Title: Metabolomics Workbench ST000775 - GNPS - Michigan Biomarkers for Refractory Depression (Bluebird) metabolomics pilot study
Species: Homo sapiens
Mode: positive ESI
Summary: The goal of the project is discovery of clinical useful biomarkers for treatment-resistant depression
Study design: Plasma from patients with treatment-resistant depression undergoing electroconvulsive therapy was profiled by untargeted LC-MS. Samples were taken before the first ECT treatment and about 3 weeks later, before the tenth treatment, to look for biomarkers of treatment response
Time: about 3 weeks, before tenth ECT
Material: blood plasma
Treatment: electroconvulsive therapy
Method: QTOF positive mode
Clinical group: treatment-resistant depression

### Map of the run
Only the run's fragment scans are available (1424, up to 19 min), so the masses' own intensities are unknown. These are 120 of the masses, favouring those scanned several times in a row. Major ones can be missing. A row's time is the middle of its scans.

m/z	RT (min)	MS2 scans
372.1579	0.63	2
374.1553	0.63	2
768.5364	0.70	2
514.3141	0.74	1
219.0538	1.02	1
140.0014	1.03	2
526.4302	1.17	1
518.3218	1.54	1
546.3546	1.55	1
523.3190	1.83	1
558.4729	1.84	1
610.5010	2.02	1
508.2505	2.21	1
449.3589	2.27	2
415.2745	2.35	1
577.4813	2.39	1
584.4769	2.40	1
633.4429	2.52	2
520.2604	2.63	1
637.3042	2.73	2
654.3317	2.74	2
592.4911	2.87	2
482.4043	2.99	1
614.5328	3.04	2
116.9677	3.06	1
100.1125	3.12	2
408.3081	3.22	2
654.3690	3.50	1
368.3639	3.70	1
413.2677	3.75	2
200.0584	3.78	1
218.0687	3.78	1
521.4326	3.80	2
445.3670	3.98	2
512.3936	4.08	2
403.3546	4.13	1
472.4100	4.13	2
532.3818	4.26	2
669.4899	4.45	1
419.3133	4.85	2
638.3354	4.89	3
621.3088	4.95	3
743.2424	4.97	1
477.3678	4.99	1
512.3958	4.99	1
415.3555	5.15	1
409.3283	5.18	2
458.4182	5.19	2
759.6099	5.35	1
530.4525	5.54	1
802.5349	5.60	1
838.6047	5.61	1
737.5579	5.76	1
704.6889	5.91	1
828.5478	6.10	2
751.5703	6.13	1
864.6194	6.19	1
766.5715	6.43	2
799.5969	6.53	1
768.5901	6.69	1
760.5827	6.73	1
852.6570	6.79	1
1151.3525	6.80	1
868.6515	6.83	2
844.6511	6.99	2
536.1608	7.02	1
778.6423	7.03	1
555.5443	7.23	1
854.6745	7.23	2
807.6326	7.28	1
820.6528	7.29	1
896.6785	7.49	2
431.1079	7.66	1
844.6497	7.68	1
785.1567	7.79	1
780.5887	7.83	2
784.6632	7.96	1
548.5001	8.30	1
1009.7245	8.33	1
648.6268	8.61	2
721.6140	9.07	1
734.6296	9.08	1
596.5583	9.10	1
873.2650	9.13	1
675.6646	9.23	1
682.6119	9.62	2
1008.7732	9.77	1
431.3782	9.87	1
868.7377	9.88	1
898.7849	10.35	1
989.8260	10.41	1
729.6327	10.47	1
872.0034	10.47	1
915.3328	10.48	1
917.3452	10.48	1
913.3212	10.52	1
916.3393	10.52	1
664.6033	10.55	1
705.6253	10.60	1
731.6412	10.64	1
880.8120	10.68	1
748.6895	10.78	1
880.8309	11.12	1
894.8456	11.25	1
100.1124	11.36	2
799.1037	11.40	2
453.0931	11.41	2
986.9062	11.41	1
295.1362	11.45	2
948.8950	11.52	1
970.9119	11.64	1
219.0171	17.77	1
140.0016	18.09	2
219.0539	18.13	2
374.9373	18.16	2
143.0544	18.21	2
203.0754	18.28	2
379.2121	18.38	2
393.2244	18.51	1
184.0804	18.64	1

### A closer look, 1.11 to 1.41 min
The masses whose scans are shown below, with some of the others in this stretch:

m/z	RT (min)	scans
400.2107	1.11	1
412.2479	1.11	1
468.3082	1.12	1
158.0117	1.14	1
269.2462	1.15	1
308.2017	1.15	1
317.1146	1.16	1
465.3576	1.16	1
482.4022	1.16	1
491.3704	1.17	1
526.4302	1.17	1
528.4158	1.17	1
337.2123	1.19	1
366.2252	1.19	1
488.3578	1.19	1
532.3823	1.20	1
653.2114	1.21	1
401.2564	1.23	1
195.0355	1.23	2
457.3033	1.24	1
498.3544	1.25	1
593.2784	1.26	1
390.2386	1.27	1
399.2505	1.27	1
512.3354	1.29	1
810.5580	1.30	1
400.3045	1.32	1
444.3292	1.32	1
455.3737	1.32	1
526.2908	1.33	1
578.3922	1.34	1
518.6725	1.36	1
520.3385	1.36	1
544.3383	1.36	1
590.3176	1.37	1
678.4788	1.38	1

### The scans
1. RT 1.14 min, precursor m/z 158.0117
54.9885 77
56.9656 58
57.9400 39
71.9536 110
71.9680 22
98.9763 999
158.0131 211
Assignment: Likely inorganic or metal-containing ion.

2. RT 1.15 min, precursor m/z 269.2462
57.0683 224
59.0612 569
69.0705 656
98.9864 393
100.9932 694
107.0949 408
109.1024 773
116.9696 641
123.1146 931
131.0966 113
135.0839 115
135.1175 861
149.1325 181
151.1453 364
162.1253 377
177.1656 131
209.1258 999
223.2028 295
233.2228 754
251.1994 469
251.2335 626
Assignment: Tentative composition C17H33O2+.

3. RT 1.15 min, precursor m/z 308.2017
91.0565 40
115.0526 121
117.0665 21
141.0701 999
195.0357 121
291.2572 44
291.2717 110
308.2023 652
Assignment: By mass alone: 141.0701 C11H9+. Tentative formulas, best first: C21H26NO+ 0.10.

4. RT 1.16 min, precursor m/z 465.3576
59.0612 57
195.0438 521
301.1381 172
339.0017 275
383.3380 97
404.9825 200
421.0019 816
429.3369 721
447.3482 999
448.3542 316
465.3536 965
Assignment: Tentative composition C28H49O5+.

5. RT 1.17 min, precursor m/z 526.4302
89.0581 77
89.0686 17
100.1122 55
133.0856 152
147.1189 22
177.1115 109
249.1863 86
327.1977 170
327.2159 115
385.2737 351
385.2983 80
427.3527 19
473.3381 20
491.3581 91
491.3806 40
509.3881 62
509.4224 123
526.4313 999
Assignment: Tentative composition C27H60NO8+. The call may need more than this one scan.

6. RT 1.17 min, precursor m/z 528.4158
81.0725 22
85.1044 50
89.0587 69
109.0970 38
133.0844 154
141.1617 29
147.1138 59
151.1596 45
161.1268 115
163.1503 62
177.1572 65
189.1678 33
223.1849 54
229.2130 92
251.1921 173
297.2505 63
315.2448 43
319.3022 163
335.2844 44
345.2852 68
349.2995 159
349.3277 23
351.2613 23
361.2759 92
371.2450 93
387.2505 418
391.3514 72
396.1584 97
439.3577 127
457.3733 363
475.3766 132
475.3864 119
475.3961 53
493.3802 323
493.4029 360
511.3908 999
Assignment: Neutral losses: NH3 to 511.3908, H2O + NH3 to 493.3802.

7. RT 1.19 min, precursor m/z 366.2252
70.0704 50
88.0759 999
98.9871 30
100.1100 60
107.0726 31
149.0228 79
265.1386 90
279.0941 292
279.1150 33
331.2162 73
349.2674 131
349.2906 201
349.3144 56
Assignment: Tentative composition C20H32NO5+.
Annotated peaks: 88.0759 C4H10NO+; 149.0228 C8H5O3+

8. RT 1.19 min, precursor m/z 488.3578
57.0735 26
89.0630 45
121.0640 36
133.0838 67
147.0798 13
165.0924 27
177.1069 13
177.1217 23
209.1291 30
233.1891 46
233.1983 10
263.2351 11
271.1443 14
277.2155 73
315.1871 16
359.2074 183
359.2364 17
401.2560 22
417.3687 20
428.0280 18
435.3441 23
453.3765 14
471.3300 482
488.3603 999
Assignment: Tentative composition C26H50NO7+. The call may need more than this one scan.
Chance of each structure for C26H46O7 [M+NH4]+: 0.38 CC(C)(C)CC(C)(C)c1ccc(OCCOCCOCCOCCOCCOCCO)cc1; 0.62 none of these
Annotated peaks: 121.0640 C8H9O+; 165.0924 C10H13O2+; 233.1891 C16H25O+; 359.2074 C18H31O7+ (C8H19N lost); 401.2560 C21H37O7+ (C5H13N lost); 471.3300 C26H47O7+ (NH3 lost); 488.3603 precursor

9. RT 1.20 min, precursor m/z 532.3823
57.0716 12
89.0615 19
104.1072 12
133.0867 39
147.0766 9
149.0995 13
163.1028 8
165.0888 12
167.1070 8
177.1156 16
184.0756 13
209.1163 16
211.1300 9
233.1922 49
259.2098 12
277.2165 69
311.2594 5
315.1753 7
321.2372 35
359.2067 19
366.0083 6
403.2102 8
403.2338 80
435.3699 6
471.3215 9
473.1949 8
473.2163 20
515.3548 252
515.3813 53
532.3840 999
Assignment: Composition C28H54NO8+; not identified further. Class: Benzene and substituted derivatives. This scan alone may not settle the call.
Annotated peaks: 184.0756 C12H10NO+; 209.1163 C12H17O3+; 233.1922 C16H25O+; 277.2165 C18H29O2+; 359.2067 C18H31O7+ (C10H23NO lost); 403.2338 C20H35O8+ (C8H19N lost); 532.3840 precursor

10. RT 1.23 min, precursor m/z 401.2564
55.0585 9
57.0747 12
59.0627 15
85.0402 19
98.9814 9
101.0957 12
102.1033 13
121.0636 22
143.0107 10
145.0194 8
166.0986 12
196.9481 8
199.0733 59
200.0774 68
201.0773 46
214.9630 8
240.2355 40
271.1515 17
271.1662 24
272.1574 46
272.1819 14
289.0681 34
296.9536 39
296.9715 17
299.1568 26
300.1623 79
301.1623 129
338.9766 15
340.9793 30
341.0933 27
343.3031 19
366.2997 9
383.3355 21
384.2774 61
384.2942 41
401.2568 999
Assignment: Tentative composition C18H40O7P+. What was isolated is the M+2 isotope of that ion.

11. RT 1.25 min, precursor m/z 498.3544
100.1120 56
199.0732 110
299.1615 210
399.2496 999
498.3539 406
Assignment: By mass alone: 100.1120 C6H14N+. Tentative formulas, best first: C24H53NO7P+ 0.42.

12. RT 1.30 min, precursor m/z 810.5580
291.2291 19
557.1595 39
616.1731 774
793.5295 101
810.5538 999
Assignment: Likely formula C41H76O14 ([M+NH4]+, ion C41H80NO14+).

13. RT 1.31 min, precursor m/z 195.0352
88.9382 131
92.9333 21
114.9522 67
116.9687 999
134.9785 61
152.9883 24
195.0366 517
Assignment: Likely inorganic or metal-containing ion.

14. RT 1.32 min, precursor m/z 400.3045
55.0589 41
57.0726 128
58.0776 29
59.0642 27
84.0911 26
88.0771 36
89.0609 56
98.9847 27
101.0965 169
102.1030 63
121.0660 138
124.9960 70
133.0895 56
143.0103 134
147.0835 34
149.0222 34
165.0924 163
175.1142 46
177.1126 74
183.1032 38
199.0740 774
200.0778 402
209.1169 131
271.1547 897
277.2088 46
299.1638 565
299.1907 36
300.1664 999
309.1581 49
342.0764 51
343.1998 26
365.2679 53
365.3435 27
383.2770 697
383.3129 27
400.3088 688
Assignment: Tentative composition C22H42NO5+.

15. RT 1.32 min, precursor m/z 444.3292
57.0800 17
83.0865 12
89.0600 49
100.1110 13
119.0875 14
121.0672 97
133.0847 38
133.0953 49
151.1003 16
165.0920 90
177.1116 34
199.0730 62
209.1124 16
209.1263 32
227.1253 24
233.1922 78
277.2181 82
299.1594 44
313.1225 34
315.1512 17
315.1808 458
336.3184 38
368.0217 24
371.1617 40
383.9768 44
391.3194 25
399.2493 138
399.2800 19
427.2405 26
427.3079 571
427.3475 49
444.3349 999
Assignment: Tentative composition C24H46NO6+. The call may need more than this one scan.
Chance of each structure for C24H42O6 [M+NH4]+: 0.39 CC(C)(C)CC(C)(C)c1ccc(OCCOCCOCCOCCOCCO)cc1; 0.61 none of these
Annotated peaks: 165.0920 C10H13O2+; 315.1808 C16H27O6+ (C8H19N lost); 427.3079 C24H43O6+ (NH3 lost); 444.3349 precursor

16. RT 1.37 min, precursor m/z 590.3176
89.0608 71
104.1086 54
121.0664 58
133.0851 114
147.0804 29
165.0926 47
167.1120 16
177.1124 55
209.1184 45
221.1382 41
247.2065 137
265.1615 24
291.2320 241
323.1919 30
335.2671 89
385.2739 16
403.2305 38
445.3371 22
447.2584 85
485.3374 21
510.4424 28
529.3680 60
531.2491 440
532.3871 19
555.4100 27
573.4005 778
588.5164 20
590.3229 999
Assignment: Neutral losses: C3H9N to 531.2491. By mass alone: 165.0926 C10H13O2+, 89.0608 C4H9O2+.

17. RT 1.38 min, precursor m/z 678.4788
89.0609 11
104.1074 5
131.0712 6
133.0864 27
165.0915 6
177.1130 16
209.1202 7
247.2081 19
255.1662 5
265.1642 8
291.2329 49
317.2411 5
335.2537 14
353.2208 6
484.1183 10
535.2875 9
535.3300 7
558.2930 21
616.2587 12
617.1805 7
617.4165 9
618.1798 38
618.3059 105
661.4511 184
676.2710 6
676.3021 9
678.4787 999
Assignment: Tentatively CCCCCCCCCc1ccc(OCCOCCOCCOCCOCCOCCOCCOCCOCCOCCO)cc1 or a related isomer (C35H64O11, [M+NH4]+).
Chance of each structure for C35H64O11 [M+NH4]+: 0.39 CCCCCCCCCc1ccc(OCCOCCOCCOCCOCCOCCOCCOCCOCCOCCO)cc1; 0.07 CCCCCCC(C)(C)c1ccc(OCCOCCOCCOCCOCCOCCOCCOCCOCCOCCO)cc1; 0.06 CC(C)CCCCCCc1ccc(OCCOCCOCCOCCOCCOCCOCCOCCOCCOCCO)cc1; 0.05 CC(C)C(C)CC(C)(C)c1ccc(OCCOCCOCCOCCOCCOCCOCCOCCOCCOCCO)cc1; 0.05 CCC(C)CCC(CC)c1ccc(OCCOCCOCCOCCOCCOCCOCCOCCOCCOCCO)cc1; 0.38 none of these
Annotated peaks: 89.0609 C4H9O2+; 133.0864 C6H13O3+; 177.1130 C8H17O4+; 265.1642 C12H25O6+; 291.2329 C19H31O2+; 661.4511 C35H65O11+ (NH3 lost); 678.4787 precursor

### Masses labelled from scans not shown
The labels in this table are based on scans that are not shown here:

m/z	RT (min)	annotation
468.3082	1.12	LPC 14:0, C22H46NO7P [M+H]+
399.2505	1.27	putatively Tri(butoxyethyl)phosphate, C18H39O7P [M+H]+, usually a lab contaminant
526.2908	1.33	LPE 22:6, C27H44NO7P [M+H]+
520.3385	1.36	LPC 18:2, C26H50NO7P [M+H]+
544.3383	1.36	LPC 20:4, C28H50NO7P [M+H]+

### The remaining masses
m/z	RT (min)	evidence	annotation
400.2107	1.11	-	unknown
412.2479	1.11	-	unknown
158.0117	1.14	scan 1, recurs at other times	probably an inorganic or metal-containing ion (perhaps background, or a peak's tail)
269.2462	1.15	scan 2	tentatively C17H33O2+
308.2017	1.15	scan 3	unknown
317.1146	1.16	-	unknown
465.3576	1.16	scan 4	tentatively C28H49O5+
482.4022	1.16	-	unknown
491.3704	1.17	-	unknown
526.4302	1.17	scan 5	tentatively C27H60NO8+
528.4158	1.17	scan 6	unknown
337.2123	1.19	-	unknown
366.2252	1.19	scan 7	tentatively C20H32NO5+
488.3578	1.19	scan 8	tentatively C26H50NO7+
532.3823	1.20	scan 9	probably C28H54NO8+
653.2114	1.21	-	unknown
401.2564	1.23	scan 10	perhaps an isotope peak of C18H40O7P+
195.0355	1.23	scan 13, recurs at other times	probably an inorganic or metal-containing ion (perhaps background, or a peak's tail)
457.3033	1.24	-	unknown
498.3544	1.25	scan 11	unknown
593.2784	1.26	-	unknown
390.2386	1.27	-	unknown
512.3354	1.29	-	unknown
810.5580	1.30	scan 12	probably C41H76O14 [M+NH4]+
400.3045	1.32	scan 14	tentatively C22H42NO5+
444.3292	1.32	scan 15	tentatively C24H46NO6+
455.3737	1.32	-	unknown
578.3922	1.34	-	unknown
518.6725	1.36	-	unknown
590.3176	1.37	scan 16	unknown
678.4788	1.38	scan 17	tentatively CCCCCCCCCc1ccc(OCCOCCOCCOCCOCCOCCOCCOCCOCCOCCO)cc1 or an isomer, C35H64O11 [M+NH4]+, usually a lab contaminant